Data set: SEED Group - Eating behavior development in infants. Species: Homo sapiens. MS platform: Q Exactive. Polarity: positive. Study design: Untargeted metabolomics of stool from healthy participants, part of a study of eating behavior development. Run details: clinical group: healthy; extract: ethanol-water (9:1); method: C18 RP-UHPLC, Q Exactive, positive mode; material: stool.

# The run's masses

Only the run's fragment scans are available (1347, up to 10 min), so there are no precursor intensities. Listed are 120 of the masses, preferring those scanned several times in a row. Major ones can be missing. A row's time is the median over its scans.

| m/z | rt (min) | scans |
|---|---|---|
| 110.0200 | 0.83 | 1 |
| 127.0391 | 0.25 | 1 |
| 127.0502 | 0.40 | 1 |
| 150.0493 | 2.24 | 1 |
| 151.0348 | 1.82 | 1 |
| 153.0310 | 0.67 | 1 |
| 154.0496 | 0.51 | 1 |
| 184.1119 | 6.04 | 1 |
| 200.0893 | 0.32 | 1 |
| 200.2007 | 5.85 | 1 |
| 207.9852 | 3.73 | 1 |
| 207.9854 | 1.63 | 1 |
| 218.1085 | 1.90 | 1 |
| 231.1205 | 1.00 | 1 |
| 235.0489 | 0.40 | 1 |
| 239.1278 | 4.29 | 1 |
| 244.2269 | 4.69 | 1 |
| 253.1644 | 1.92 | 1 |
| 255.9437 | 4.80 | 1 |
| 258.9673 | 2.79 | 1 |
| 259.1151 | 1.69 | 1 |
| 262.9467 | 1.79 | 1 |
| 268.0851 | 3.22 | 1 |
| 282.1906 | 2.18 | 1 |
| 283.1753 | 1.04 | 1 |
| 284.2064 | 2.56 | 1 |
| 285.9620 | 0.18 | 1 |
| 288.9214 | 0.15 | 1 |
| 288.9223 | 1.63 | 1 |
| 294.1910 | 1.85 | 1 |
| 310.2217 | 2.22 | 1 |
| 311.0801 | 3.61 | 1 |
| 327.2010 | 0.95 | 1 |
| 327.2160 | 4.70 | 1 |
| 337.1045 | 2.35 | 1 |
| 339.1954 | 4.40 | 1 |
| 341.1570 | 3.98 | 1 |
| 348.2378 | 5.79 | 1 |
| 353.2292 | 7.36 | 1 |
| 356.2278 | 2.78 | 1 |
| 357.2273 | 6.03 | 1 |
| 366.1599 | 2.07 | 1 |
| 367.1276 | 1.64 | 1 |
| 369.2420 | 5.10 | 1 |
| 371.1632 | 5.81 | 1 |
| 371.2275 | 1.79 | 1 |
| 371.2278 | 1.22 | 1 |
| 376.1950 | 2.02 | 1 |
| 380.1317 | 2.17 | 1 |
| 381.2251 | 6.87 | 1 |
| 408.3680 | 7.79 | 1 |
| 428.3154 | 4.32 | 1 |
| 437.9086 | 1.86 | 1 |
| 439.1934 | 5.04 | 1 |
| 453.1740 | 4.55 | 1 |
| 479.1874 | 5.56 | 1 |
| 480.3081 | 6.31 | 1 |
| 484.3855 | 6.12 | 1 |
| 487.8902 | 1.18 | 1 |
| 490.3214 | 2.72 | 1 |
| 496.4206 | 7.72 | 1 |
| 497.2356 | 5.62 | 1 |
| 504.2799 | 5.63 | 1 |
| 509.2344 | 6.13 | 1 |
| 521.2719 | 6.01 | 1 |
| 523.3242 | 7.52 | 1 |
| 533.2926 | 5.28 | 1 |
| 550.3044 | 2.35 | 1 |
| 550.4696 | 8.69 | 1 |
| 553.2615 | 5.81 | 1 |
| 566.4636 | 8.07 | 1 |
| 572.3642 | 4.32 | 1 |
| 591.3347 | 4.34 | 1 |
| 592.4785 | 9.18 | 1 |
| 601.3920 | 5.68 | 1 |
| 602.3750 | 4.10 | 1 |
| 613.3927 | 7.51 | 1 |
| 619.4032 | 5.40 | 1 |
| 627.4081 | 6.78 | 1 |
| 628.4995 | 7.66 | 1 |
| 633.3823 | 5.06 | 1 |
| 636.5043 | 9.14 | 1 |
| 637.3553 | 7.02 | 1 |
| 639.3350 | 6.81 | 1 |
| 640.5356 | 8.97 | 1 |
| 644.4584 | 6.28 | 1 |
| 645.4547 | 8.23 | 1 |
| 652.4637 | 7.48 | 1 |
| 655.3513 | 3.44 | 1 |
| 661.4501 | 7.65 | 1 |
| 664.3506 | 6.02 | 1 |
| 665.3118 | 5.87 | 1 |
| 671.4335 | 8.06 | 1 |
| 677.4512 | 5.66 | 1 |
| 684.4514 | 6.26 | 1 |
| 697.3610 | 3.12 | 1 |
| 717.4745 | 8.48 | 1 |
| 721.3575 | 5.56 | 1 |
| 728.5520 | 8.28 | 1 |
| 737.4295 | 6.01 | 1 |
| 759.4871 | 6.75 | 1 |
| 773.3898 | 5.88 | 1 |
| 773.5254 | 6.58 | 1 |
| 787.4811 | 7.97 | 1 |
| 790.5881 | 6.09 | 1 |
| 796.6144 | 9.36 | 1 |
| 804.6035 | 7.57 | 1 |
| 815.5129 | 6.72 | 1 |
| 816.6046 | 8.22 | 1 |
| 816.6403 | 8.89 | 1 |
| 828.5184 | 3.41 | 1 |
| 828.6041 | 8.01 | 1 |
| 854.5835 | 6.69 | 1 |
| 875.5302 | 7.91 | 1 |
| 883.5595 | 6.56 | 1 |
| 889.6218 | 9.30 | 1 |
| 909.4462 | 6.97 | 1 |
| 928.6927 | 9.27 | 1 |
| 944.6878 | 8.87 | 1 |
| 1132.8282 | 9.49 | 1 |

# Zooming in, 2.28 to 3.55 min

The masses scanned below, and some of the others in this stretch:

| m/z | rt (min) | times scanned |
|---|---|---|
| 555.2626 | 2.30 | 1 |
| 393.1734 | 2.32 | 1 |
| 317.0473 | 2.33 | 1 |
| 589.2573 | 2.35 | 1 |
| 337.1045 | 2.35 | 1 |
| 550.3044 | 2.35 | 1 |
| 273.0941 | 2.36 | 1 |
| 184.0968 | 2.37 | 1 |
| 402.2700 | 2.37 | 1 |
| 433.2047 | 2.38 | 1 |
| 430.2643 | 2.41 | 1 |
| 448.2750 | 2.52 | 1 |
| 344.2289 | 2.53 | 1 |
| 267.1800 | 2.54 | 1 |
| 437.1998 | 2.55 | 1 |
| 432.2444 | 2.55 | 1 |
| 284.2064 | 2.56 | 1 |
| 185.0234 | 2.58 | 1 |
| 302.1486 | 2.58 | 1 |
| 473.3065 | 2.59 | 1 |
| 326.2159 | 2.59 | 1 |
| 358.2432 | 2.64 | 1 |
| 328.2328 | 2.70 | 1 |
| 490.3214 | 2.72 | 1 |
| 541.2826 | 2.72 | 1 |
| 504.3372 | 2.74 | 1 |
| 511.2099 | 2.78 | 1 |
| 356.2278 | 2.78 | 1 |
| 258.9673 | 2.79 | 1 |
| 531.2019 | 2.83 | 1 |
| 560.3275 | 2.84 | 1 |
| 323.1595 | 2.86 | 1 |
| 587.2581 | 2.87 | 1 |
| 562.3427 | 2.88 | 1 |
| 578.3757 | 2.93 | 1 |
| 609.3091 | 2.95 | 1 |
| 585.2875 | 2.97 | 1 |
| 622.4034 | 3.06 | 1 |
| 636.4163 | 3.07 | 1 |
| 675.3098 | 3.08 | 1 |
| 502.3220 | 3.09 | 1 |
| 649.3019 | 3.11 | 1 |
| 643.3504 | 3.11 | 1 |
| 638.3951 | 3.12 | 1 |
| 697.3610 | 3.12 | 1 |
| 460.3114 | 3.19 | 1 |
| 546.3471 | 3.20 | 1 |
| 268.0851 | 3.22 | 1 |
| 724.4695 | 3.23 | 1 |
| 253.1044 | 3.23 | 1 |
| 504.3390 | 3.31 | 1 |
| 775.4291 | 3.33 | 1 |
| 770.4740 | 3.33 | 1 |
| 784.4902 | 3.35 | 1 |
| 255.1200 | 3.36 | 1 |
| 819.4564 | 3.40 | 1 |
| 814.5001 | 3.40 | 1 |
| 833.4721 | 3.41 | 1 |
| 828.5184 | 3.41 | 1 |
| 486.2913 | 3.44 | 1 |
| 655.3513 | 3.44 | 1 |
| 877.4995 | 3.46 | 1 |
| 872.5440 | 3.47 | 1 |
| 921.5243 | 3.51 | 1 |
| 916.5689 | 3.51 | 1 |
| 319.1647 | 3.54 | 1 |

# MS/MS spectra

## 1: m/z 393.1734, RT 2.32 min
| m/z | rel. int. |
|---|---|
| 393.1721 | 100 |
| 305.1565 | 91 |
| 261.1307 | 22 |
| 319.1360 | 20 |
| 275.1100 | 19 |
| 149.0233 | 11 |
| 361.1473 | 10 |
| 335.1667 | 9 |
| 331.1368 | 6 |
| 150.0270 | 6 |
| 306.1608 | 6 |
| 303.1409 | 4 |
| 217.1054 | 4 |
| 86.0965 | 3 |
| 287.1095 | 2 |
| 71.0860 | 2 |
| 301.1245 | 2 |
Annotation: Ion formula probably C15H30NaO10+. (p = 0.63).
Peak formulas, by exact mass: 393.1721 C15H30NaO10+ (precursor) | 361.1473 C14H26NaO9+ loss of CH4O | 335.1667 C13H28NaO8+ loss of C2H2O2 | 331.1368 C13H24NaO8+ loss of C2H6O2 | 319.1360 C12H24NaO8+ loss of C3H6O2 | 305.1565 C12H26NaO7+ loss of C3H4O3 | 303.1409 C12H24NaO7+ loss of C3H6O3 | 275.1100 C10H20NaO7+ | 261.1307 C10H22NaO6+ | 217.1054 C8H18NaO5+ | 149.0233 C8H5O3+

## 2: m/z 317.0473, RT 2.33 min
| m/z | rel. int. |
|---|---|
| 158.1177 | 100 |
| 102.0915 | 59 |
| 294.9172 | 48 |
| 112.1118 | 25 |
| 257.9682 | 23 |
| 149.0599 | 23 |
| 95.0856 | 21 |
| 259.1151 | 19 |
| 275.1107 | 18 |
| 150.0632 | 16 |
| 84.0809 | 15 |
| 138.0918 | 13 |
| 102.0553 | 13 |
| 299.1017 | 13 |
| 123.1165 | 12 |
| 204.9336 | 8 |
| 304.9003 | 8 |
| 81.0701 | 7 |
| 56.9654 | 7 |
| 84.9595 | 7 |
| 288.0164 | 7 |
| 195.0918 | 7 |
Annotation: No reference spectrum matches. No confident formula. Low-mass fragments fit 112.1118 C7H14N+, 102.0915 C5H12NO+, 102.0553 C4H8NO2+, 95.0856 C7H11+, 84.0809 C5H10N+, 81.0701 C6H9+.

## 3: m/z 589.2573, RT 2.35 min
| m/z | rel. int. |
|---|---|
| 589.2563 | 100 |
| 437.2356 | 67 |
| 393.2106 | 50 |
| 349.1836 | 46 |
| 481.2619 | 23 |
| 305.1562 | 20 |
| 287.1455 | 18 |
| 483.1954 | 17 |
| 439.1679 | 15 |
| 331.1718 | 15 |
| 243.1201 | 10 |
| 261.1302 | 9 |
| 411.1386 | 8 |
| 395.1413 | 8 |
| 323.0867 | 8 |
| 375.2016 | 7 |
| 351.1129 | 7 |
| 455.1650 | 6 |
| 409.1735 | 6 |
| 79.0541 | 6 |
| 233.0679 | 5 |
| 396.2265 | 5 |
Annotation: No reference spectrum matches. Ranked ion formulas (unconfirmed): C30H41N2O8S+ 0.22. Low-mass fragments fit 79.0541 C6H7+.

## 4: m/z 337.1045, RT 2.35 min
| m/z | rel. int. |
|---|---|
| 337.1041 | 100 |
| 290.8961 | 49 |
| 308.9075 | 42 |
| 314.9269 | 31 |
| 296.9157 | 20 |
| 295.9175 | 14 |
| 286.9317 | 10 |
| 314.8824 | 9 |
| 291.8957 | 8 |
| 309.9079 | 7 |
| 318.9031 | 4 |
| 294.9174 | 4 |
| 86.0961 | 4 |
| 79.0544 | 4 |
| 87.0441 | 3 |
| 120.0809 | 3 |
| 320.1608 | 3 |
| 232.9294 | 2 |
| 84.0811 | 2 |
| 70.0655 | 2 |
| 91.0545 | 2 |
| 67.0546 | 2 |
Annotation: The ion is C18H18NaO5+. This ion alone may not settle the call. Much of the strong signal is not assigned to this ion.

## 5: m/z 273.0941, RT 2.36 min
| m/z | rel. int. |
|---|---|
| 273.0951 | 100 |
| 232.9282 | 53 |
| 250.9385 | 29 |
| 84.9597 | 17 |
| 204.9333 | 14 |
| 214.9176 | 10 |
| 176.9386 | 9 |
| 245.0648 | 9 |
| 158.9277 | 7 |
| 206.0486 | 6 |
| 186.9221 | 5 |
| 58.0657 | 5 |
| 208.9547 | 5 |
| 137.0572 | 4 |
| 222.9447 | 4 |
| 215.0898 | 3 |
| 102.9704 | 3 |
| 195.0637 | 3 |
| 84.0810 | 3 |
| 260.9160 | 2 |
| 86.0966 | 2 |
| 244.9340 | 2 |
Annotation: Likely inorganic or metal-containing ion. (p = 0.80)

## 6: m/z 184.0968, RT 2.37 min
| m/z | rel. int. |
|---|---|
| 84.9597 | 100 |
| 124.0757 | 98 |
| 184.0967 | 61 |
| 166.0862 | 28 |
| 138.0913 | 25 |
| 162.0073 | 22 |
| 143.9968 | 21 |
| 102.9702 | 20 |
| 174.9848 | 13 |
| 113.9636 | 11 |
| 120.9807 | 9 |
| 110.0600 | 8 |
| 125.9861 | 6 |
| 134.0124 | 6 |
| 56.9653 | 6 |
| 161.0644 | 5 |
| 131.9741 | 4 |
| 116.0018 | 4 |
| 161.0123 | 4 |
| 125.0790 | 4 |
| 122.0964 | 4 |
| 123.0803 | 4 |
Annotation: The ion is C9H14NO3+. This scan alone may not settle the call.

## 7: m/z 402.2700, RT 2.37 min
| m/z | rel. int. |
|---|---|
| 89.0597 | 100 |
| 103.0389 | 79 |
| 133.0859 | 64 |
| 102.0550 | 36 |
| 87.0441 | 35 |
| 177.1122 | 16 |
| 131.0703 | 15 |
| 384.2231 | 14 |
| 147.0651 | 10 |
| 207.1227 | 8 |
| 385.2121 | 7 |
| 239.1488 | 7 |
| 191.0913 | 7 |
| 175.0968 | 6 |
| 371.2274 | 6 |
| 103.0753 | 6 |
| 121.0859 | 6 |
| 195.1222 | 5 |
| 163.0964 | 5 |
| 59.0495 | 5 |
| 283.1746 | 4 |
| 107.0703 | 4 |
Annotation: Ion formula probably C17H40NO9+. (p = 0.80).
Peak formulas, by exact mass: 371.2274 C16H35O9+ loss of CH5N | 239.1488 C10H23O6+ | 207.1227 C9H19O5+ | 195.1222 C8H19O5+ | 191.0913 C8H15O5+ | 177.1122 C8H17O4+ | 175.0968 C8H15O4+ | 163.0964 C7H15O4+ | 147.0651 C6H11O4+ | 131.0703 C6H11O3+ | 121.0859 C5H13O3+ | 103.0753 C5H11O2+ | 103.0389 C4H7O3+ | 89.0597 C4H9O2+ | 87.0441 C4H7O2+ | 59.0495 C3H7O+

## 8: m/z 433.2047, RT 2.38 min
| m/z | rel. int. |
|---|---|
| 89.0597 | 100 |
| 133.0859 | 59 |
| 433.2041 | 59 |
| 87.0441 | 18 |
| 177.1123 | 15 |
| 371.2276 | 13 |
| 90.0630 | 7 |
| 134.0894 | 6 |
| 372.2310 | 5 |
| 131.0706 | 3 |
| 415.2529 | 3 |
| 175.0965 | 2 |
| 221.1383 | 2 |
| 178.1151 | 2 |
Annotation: Ion formula probably C18H34NaO10+. This ion alone may not settle the call. (p = 0.68).
Peak formulas, by exact mass: 433.2041 C18H34NaO10+ (precursor) | 177.1123 C8H17O4+ | 89.0597 C4H9O2+ | 87.0441 C4H7O2+

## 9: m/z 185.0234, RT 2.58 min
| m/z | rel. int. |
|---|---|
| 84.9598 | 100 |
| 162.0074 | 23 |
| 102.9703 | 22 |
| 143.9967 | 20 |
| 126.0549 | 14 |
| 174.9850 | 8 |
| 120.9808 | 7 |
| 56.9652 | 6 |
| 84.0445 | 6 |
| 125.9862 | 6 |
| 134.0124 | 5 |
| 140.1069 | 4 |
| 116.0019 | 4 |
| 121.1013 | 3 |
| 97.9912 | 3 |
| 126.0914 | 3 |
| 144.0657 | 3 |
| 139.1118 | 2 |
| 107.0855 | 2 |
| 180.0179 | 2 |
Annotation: Likely calcium adduct ion: CaC5H9N2O3+. (p = 0.93)

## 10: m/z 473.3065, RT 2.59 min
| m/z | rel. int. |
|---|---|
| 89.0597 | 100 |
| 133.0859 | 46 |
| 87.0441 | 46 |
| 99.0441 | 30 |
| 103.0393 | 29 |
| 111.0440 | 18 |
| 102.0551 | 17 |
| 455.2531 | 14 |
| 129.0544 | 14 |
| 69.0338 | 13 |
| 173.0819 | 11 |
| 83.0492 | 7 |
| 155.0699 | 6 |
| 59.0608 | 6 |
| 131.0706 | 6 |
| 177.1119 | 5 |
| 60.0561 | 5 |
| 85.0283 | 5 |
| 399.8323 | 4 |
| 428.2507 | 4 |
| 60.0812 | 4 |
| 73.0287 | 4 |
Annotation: Ion formula probably C20H45N2O10+. This ion alone may not settle the call. (p = 0.73).
Peak formulas, by exact mass: 428.2507 C18H38NO10+ loss of C2H7N | 177.1119 C8H17O4+ | 173.0819 C8H13O4+ | 155.0699 C8H11O3+ | 131.0706 C6H11O3+ | 129.0544 C6H9O3+ | 111.0440 C6H7O2+ | 103.0393 C4H7O3+ | 102.0551 C4H8NO2+ | 99.0441 C5H7O2+ | 89.0597 C4H9O2+ | 87.0441 C4H7O2+ | 85.0283 C4H5O2+ | 83.0492 C5H7O+ | 73.0287 C3H5O2+ | 69.0338 C4H5O+ | 60.0812 C3H10N+ | 59.0608 C2H7N2+

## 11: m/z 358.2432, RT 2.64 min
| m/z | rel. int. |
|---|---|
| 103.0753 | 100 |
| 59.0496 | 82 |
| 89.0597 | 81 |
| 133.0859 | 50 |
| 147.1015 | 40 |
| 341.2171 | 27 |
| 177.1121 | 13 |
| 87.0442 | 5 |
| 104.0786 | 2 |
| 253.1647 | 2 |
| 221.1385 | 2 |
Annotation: [M+NH4]+ of C15H32O8, probably COCCOCCOCCOCCOCCOCCOCCO. (p = 0.75). Class: Organooxygen compounds.
Structure candidates for C15H32O8 [M+NH4]+, most likely first: COCCOCCOCCOCCOCCOCCOCCO, p=75% | none of these, p=25%
Peak formulas, by exact mass: 341.2171 C15H33O8+ loss of NH3 | 177.1121 C8H17O4+ | 147.1015 C7H15O3+ (*CCOCCOCCOC) | 103.0753 C5H11O2+ (*CCOCCOC) | 89.0597 C4H9O2+ | 87.0442 C4H7O2+ | 59.0496 C3H7O+

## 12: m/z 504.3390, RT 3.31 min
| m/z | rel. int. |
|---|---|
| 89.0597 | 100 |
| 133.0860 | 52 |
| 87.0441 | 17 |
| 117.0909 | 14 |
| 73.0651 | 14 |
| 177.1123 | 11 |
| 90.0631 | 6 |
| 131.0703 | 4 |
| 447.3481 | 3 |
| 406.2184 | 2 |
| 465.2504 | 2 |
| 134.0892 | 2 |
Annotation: [M+NH4]+ of C22H46O11; best candidate, uncertain: CCOCCOCCOCCOCCOCCOCCOCCOCCOCCOCCO. (p = 0.61). Class: Organooxygen compounds.
Structure candidates for C22H46O11 [M+NH4]+, most likely first: CCOCCOCCOCCOCCOCCOCCOCCOCCOCCOCCO, p=61% | OCCOCCOCCOCCOCCCCOCCOCCOCCOCCOCCO, p=3% | none of these, p=36%
Peak formulas, by exact mass: 177.1123 C8H17O4+ | 117.0909 C6H13O2+ | 89.0597 C4H9O2+ | 87.0441 C4H7O2+ | 73.0651 C4H9O+

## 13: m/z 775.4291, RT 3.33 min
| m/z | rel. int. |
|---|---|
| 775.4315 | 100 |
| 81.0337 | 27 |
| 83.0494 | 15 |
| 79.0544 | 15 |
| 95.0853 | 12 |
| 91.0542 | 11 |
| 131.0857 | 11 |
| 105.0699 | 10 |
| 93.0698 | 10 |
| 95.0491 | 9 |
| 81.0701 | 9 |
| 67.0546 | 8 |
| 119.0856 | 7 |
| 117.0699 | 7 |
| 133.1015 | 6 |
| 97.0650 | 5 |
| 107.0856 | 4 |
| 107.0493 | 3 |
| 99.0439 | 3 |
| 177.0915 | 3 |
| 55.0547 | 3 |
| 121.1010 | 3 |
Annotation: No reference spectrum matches. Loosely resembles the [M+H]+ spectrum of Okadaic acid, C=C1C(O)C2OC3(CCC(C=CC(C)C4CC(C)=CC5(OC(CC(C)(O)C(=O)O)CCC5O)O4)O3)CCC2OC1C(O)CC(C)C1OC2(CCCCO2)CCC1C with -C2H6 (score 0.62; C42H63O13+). No confident formula. Low-mass fragments fit 131.0857 C10H11+, 121.1010 C9H13+, 119.0856 C9H11+, 117.0699 C9H9+, 107.0856 C8H11+, 107.0493 C7H7O+, 105.0699 C8H9+, 97.0650 C6H9O+, 95.0853 C7H11+, 95.0491 C6H7O+, 93.0698 C7H9+, 91.0542 C7H7+, 83.0494 C5H7O+, 81.0701 C6H9+, 81.0337 C5H5O+, 79.0544 C6H7+, 67.0546 C5H7+, 55.0547 C4H7+.

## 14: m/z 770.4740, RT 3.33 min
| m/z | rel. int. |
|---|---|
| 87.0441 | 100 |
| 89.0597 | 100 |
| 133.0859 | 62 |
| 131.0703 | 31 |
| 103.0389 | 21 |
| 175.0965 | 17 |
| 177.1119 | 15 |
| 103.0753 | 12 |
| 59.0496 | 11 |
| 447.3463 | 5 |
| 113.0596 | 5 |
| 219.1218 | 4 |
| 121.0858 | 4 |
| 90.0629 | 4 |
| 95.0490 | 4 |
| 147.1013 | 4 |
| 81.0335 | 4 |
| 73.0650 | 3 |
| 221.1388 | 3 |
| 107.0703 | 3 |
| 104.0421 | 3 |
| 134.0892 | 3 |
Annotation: Ion formula probably C33H72NO18+. (p = 0.62).
Peak formulas, by exact mass: 219.1218 C10H19O5+ | 177.1119 C8H17O4+ | 175.0965 C8H15O4+ | 131.0703 C6H11O3+ | 121.0858 C5H13O3+ | 113.0596 C6H9O2+ | 103.0753 C5H11O2+ | 103.0389 C4H7O3+ | 89.0597 C4H9O2+ | 87.0441 C4H7O2+ | 59.0496 C3H7O+

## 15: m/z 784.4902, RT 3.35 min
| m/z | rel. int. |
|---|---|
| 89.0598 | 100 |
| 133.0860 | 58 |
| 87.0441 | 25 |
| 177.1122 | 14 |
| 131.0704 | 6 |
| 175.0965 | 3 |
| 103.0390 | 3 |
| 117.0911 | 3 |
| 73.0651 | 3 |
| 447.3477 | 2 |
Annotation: [M+NH4]+ of C34H70O18, probably HO-PEG17-OH, OCCOCCOCCOCCOCCOCCOCCOCCOCCOCCOCCOCCOCCOCCOCCOCCOCCO. (p = 0.87). Class: Organooxygen compounds.
Structure candidates for C34H70O18 [M+NH4]+, most likely first: HO-PEG17-OH, OCCOCCOCCOCCOCCOCCOCCOCCOCCOCCOCCOCCOCCOCCOCCOCCOCCO, p=87% | none of these, p=13%
Peak formulas, by exact mass: 177.1122 C8H17O4+ (*CCOCCOCCOCCO) | 131.0704 C6H11O3+ | 89.0598 C4H9O2+ (*CCOCCO) | 87.0441 C4H7O2+

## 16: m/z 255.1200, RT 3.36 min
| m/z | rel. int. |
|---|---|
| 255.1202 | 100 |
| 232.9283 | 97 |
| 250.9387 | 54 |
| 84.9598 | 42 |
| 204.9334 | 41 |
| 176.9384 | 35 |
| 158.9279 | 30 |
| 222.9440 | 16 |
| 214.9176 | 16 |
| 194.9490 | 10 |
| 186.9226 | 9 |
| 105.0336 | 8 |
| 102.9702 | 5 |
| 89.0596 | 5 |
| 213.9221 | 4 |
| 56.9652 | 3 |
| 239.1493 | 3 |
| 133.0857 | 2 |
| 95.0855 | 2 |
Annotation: Likely inorganic or metal-containing ion. (p = 0.80)

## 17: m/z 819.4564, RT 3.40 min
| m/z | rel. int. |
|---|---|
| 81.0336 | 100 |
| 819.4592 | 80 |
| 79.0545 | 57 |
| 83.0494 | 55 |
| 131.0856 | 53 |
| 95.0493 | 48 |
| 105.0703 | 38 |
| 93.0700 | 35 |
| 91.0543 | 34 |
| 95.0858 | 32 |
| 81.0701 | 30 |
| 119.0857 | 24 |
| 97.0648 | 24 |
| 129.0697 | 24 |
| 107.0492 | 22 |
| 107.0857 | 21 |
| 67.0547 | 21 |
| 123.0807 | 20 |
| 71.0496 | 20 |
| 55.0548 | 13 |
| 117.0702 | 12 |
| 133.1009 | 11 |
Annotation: Ion C35H72NaO19+, likely [M+Na]+ of C35H72O19; structure open. This ion alone may not settle the call. (p = 0.73).
Peak formulas, by exact mass: 819.4592 C35H72NaO19+ (precursor) | 131.0856 C10H11+ | 129.0697 C10H9+ | 123.0807 C8H11O+ | 119.0857 C9H11+ | 117.0702 C9H9+ | 107.0857 C8H11+ | 107.0492 C7H7O+ | 105.0703 C8H9+ | 97.0648 C6H9O+ | 95.0858 C7H11+ | 95.0493 C6H7O+ | 93.0700 C7H9+ | 91.0543 C7H7+ | 83.0494 C5H7O+ | 81.0701 C6H9+ | 81.0336 C5H5O+ | 79.0545 C6H7+ | 71.0496 C4H7O+ | 67.0547 C5H7+ | 55.0548 C4H7+

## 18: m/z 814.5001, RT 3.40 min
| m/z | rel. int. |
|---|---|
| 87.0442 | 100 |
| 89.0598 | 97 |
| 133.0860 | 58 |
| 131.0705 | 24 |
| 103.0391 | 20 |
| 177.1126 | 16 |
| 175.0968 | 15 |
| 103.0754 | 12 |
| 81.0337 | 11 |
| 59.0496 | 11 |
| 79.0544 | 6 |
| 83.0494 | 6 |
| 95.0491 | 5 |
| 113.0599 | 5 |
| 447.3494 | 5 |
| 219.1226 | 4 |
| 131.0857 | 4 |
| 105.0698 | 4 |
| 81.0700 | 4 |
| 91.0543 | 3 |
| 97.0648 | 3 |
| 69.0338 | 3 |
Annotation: Comes out with scan 17, and together they fit one molecule, C35H72O19, as [M+Na]+ there and [M+NH4]+ here. So this ion is probably C35H76NO19+.
Structure candidates for C35H72O19 [M+NH4]+, most likely first: OCCOCCOCCOCCOCCOCCOCCOCCOCCOCCOCCOCCOCCOCCOCCOCCOCC(O)CO (in silico), p=6% | OCCOCCOCCOCCOCC(COCCOCCOCCO)(COCCOCCOCCOCCO)COCCOCCOCCOCCO, p=4% | none of these, p=90%
Peak formulas, by exact mass: 219.1226 C10H19O5+ | 177.1126 C8H17O4+ | 175.0968 C8H15O4+ | 131.0857 C10H11+ | 131.0705 C6H11O3+ | 113.0599 C6H9O2+ | 105.0698 C8H9+ | 103.0754 C5H11O2+ | 103.0391 C4H7O3+ | 95.0491 C6H7O+ | 89.0598 C4H9O2+ | 87.0442 C4H7O2+ | 83.0494 C5H7O+ | 81.0337 C5H5O+ | 79.0544 C6H7+ | 59.0496 C3H7O+

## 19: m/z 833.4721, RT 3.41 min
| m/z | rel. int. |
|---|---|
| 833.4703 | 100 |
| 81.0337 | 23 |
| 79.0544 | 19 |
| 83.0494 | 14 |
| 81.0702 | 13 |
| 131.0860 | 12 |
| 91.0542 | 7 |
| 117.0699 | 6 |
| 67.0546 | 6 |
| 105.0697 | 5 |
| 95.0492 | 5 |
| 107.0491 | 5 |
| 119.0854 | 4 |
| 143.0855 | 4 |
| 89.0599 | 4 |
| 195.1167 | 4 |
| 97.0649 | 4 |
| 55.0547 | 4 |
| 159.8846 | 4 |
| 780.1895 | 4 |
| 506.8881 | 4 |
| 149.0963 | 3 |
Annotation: [M+Na]+ of C36H74O19; best candidate, uncertain: OCCOCCOCCOCCOCCOCCOCCOCCOCCOCCOCCOCCOCCOCCOCCOCCOCCOCCO. (p = 0.64). Class: Organooxygen compounds. This ion alone may not settle the call.
Peak formulas, by exact mass: 833.4703 C36H74NaO19+ (precursor) | 195.1167 C15H15+ | 149.0963 C10H13O+ | 143.0855 C11H11+ | 131.0860 C10H11+ | 119.0854 C9H11+ | 117.0699 C9H9+ | 107.0491 C7H7O+ | 105.0697 C8H9+ | 97.0649 C6H9O+ | 95.0492 C6H7O+ | 91.0542 C7H7+ | 89.0599 C4H9O2+ | 83.0494 C5H7O+ | 81.0702 C6H9+ | 81.0337 C5H5O+ | 79.0544 C6H7+ | 67.0546 C5H7+ | 55.0547 C4H7+

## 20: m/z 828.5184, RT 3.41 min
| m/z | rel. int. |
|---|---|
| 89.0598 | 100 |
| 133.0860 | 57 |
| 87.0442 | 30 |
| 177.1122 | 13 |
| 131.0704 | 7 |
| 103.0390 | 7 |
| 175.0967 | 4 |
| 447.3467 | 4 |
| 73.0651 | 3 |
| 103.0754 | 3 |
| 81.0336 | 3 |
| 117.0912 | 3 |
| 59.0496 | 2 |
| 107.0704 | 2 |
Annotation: Appears at about the same time as scan 19, and the two masses fit one molecule, C36H74O19, as [M+Na]+ there and [M+NH4]+ here. [M+NH4]+ of C36H74O19, probably OCCOCCOCCOCCOCCOCCOCCOCCOCCOCCOCCOCCOCCOCCOCCOCCOCCOCCO. (p = 0.70). Class: Organooxygen compounds.
Structure candidates for C36H74O19 [M+NH4]+, most likely first: OCCOCCOCCOCCOCCOCCOCCOCCOCCOCCOCCOCCOCCOCCOCCOCCOCCOCCO, p=70% | none of these, p=30%
Peak formulas, by exact mass: 177.1122 C8H17O4+ (*CCOCCOCCOCCO) | 131.0704 C6H11O3+ | 103.0390 C4H7O3+ | 89.0598 C4H9O2+ (*CCOCCO) | 87.0442 C4H7O2+

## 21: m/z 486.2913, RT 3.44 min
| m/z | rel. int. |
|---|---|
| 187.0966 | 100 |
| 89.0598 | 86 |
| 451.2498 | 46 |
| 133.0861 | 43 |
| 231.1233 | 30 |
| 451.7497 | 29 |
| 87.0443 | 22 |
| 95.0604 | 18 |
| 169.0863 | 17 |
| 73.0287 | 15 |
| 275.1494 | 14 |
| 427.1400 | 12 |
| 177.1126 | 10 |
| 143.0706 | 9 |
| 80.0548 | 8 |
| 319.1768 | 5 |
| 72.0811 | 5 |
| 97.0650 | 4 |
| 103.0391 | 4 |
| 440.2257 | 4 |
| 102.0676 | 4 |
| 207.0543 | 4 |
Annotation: Ion C21H44NO11+, likely [M+NH4]+ of C21H40O11; structure open. (p = 0.89).
Structure candidates for C21H40O11 [M+NH4]+, most likely first: O=C(O)CCCCCC(=O)OCCOCCOCCOCCOCCOCCOCCO (in silico), p=16% | none of these, p=84%
Peak formulas, by exact mass: 231.1233 C11H19O5+ | 187.0966 C9H15O4+ | 177.1126 C8H17O4+ | 169.0863 C9H13O3+ | 143.0706 C7H11O3+ | 103.0391 C4H7O3+ | 89.0598 C4H9O2+ | 87.0443 C4H7O2+ | 73.0287 C3H5O2+

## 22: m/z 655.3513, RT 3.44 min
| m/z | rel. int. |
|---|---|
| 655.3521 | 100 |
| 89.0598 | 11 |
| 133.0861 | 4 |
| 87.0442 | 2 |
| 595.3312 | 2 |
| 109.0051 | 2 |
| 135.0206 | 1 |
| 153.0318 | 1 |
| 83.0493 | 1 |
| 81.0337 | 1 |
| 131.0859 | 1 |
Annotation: Ion C28H56NaO15+, likely [M+Na]+ of C28H56O15; structure open. This ion alone may not settle the call. (p = 0.83).
Peak formulas, by exact mass: 655.3521 C28H56NaO15+ (precursor) | 595.3312 C26H52NaO13+ loss of C2H4O2 | 131.0859 C10H11+ | 89.0598 C4H9O2+ | 87.0442 C4H7O2+ | 83.0493 C5H7O+ | 81.0337 C5H5O+

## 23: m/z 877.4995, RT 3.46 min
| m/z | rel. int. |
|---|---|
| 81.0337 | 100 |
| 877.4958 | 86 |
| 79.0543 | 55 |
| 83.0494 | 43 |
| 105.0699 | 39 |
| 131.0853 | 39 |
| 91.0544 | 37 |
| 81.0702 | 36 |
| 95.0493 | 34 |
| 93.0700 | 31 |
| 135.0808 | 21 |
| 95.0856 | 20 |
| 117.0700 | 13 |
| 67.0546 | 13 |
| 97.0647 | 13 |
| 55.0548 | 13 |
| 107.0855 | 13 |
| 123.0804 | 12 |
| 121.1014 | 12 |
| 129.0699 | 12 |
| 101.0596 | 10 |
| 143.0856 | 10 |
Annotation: Ion formula probably C40H77O20+. This ion alone may not settle the call. (p = 0.68).
Peak formulas, by exact mass: 877.4958 C40H77O20+ (precursor) | 143.0856 C11H11+ | 135.0808 C9H11O+ | 131.0853 C10H11+ | 129.0699 C10H9+ | 123.0804 C8H11O+ | 121.1014 C9H13+ | 117.0700 C9H9+ | 107.0855 C8H11+ | 105.0699 C8H9+ | 101.0596 C5H9O2+ | 97.0647 C6H9O+ | 95.0856 C7H11+ | 95.0493 C6H7O+ | 93.0700 C7H9+ | 91.0544 C7H7+ | 83.0494 C5H7O+ | 81.0702 C6H9+ | 81.0337 C5H5O+ | 79.0543 C6H7+ | 67.0546 C5H7+ | 55.0548 C4H7+

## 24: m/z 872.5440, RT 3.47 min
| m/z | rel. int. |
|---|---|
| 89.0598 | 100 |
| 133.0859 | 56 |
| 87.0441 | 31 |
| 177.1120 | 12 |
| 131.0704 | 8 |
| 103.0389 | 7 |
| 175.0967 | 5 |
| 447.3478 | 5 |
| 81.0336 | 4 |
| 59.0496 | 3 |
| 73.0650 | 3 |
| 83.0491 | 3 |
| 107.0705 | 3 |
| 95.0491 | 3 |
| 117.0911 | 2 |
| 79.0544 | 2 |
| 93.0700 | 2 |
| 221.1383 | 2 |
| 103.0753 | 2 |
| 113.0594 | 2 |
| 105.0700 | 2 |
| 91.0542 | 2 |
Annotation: [M+NH4]+ of C38H78O20, probably OCCOCCOCCOCCOCCOCCOCCOCCOCCOCCOCCOCCOCCOCCOCCOCCOCCOCCOCCO. (p = 0.72). Class: Organooxygen compounds.
Structure candidates for C38H78O20 [M+NH4]+, most likely first: OCCOCCOCCOCCOCCOCCOCCOCCOCCOCCOCCOCCOCCOCCOCCOCCOCCOCCOCCO, p=72% | none of these, p=28%
Peak formulas, by exact mass: 447.3478 C28H47O4+ | 177.1120 C8H17O4+ (*CCOCCOCCOCCO) | 175.0967 C8H15O4+ | 131.0704 C6H11O3+ | 103.0389 C4H7O3+ | 89.0598 C4H9O2+ (*CCOCCO) | 87.0441 C4H7O2+ | 81.0336 C5H5O+

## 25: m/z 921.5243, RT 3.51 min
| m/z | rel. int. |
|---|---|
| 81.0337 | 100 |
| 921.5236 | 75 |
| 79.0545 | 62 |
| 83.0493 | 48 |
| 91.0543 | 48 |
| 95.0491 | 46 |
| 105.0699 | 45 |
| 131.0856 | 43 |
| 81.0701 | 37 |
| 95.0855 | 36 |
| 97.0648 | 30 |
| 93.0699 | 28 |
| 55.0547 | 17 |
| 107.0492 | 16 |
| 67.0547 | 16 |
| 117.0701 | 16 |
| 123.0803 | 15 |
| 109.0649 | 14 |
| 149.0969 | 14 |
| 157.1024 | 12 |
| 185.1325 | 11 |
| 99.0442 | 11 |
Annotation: [M+Na]+ of C40H82O21; best candidate, uncertain: OCCOCCOCCOCCOCCOCCOCCOCCOCCOCCOCCOCCOCCOCCOCCOCCOCCOCCOCCOCCO. This scan alone may not settle the call. (p = 0.60).
Structure candidates for C40H82O21 [M+Na]+, most likely first: OCCOCCOCCOCCOCCOCCOCCOCCOCCOCCOCCOCCOCCOCCOCCOCCOCCOCCOCCOCCO, p=60% | none of these, p=40%
Peak formulas, by exact mass: 921.5236 C40H82NaO21+ (precursor) | 185.1325 C14H17+ | 149.0969 C10H13O+ | 131.0856 C10H11+ | 123.0803 C8H11O+ | 117.0701 C9H9+ | 109.0649 C7H9O+ | 107.0492 C7H7O+ | 105.0699 C8H9+ | 99.0442 C5H7O2+ | 97.0648 C6H9O+ | 95.0855 C7H11+ | 95.0491 C6H7O+ | 93.0699 C7H9+ | 91.0543 C7H7+ | 83.0493 C5H7O+ | 81.0701 C6H9+ | 81.0337 C5H5O+ | 79.0545 C6H7+ | 67.0547 C5H7+ | 55.0547 C4H7+

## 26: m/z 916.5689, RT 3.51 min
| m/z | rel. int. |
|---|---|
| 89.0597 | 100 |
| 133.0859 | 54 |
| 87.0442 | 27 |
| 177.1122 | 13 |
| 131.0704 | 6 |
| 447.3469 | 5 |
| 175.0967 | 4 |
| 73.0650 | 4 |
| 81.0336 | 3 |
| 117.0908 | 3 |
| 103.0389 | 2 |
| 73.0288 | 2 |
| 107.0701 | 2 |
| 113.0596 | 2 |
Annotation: Comes out with scan 25, and the two masses fit one molecule, C40H82O21, as [M+Na]+ there and [M+NH4]+ here. [M+NH4]+ of C40H82O21, probably OCCOCCOCCOCCOCCOCCOCCOCCOCCOCCOCCOCCOCCOCCOCCOCCOCCOCCOCCOCCO. (p = 0.77). Class: Organooxygen compounds.
Structure candidates for C40H82O21 [M+NH4]+, most likely first: OCCOCCOCCOCCOCCOCCOCCOCCOCCOCCOCCOCCOCCOCCOCCOCCOCCOCCOCCOCCO, p=77% | none of these, p=23%
Peak formulas, by exact mass: 447.3469 C28H47O4+ | 177.1122 C8H17O4+ (*CCOCCOCCOCCO) | 131.0704 C6H11O3+ | 89.0597 C4H9O2+ (*CCOCCO) | 87.0442 C4H7O2+

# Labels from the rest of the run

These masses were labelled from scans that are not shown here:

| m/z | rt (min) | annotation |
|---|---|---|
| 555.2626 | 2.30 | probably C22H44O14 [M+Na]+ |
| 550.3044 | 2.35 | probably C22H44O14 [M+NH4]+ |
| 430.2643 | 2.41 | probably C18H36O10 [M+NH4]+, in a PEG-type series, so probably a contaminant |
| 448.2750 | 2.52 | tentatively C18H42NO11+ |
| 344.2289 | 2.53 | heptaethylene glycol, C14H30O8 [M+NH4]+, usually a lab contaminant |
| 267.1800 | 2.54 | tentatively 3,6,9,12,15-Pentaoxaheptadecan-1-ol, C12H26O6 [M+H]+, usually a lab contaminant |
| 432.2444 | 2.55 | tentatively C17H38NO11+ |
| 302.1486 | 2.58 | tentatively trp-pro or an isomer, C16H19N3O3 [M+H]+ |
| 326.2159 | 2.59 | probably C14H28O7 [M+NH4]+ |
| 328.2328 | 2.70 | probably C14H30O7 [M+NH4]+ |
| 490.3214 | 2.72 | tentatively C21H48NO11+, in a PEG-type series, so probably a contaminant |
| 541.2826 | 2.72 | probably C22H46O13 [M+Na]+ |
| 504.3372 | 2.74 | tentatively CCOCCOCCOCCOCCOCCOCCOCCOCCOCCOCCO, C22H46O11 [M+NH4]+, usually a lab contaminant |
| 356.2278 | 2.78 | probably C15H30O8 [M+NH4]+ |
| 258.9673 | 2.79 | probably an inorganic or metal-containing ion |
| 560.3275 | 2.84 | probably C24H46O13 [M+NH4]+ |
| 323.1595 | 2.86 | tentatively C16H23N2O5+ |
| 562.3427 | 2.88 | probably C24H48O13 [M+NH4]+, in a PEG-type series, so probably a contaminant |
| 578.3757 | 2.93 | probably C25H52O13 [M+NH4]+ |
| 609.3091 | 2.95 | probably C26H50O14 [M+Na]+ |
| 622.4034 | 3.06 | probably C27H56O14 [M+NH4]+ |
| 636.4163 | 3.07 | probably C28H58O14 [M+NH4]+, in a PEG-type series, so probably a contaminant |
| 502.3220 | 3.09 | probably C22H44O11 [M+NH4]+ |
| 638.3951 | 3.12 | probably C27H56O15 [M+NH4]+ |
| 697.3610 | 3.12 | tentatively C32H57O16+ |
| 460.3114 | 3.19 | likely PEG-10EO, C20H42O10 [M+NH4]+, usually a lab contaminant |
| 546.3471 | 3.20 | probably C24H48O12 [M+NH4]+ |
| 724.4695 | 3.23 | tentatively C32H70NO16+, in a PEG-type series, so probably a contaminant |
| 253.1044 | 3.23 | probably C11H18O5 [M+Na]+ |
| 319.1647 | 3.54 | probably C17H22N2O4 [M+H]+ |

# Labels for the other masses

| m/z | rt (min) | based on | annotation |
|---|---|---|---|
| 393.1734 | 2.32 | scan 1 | tentatively C15H30NaO10+ |
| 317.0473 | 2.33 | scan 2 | no label |
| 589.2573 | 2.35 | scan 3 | no label |
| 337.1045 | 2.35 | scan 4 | probably C18H18NaO5+ (the spectrum may be mixed) |
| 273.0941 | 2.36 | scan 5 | probably an inorganic or metal-containing ion |
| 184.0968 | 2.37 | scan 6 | probably C9H14NO3+ |
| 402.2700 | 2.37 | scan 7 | tentatively C17H40NO9+, in a PEG-type series, so probably a contaminant |
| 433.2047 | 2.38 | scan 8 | tentatively C18H34NaO10+ |
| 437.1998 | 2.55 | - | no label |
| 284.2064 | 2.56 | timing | probably [M+NH4]+ of the molecule that gives 267.1800 (tentatively 3,6,9,12,15-Pentaoxaheptadecan-1-ol), usually a lab contaminant |
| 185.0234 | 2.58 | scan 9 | probably a calcium adduct ion |
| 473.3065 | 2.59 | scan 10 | tentatively C20H45N2O10+ |
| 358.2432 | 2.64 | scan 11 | likely COCCOCCOCCOCCOCCOCCOCCO, C15H32O8 [M+NH4]+, usually a lab contaminant |
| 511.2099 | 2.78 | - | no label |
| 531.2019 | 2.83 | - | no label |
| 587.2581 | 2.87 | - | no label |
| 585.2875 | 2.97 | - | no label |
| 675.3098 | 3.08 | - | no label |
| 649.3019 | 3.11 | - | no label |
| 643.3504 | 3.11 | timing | probably [M+Na]+ of the molecule that gives 638.3951 (C27H56O15) |
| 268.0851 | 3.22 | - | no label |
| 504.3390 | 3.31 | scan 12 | tentatively CCOCCOCCOCCOCCOCCOCCOCCOCCOCCOCCO, C22H46O11 [M+NH4]+, usually a lab contaminant |
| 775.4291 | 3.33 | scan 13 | no label |
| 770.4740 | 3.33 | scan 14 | tentatively C33H72NO18+ |
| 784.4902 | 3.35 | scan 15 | likely HO-PEG17-OH, C34H70O18 [M+NH4]+, usually a lab contaminant |
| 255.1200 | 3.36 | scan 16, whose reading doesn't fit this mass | no label |
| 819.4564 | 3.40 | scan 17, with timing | probably [M+Na]+ of the molecule that gives 814.5001 (C35H72O19) |
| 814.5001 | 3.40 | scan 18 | probably C35H72O19 [M+NH4]+ |
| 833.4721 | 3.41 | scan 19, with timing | probably [M+Na]+ of the molecule that gives 828.5184 (C36H74O19), usually a lab contaminant |
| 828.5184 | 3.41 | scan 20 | likely OCCOCCOCCOCCOCCOCCOCCOCCOCCOCCOCCOCCOCCOCCOCCOCCOCCOCCO, C36H74O19 [M+NH4]+, usually a lab contaminant |
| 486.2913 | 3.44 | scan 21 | probably C21H40O11 [M+NH4]+ |
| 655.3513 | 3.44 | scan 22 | probably C28H56O15 [M+Na]+ |
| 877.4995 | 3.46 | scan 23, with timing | tentatively C40H77O20+, though it may just be [M+Na]+ of the molecule that gives 872.5440 (C38H78O20), usually a lab contaminant |
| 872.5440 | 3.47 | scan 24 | likely OCCOCCOCCOCCOCCOCCOCCOCCOCCOCCOCCOCCOCCOCCOCCOCCOCCOCCOCCO, C38H78O20 [M+NH4]+, usually a lab contaminant |
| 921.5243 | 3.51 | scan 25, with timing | probably [M+Na]+ of the molecule that gives 916.5689 (C40H82O21), usually a lab contaminant |
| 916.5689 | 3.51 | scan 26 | likely OCCOCCOCCOCCOCCOCCOCCOCCOCCOCCOCCOCCOCCOCCOCCOCCOCCOCCOCCOCCO, C40H82O21 [M+NH4]+, usually a lab contaminant |

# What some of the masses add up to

- At 2.54 min, 2 masses probably come from one molecule, tentatively 3,6,9,12,15-Pentaoxaheptadecan-1-ol (C12H26O6), usually a lab contaminant: 267.1800 [M+H]+ and 284.2064 [M+NH4]+.
- At 3.12 min, 2 masses probably come from one molecule, C27H56O15: 638.3951 [M+NH4]+ and 643.3504 [M+Na]+.
- At 3.40 min, 2 masses probably come from one molecule, C35H72O19: 814.5001 [M+NH4]+ and 819.4564 [M+Na]+.
- At 3.41 min, 2 masses probably come from one molecule, likely OCCOCCOCCOCCOCCOCCOCCOCCOCCOCCOCCOCCOCCOCCOCCOCCOCCOCCO (C36H74O19), usually a lab contaminant: 828.5184 [M+NH4]+ and 833.4721 [M+Na]+.
- At 3.51 min, 2 masses probably come from one molecule, likely OCCOCCOCCOCCOCCOCCOCCOCCOCCOCCOCCOCCOCCOCCOCCOCCOCCOCCOCCOCCO (C40H82O21), usually a lab contaminant: 916.5689 [M+NH4]+ and 921.5243 [M+Na]+.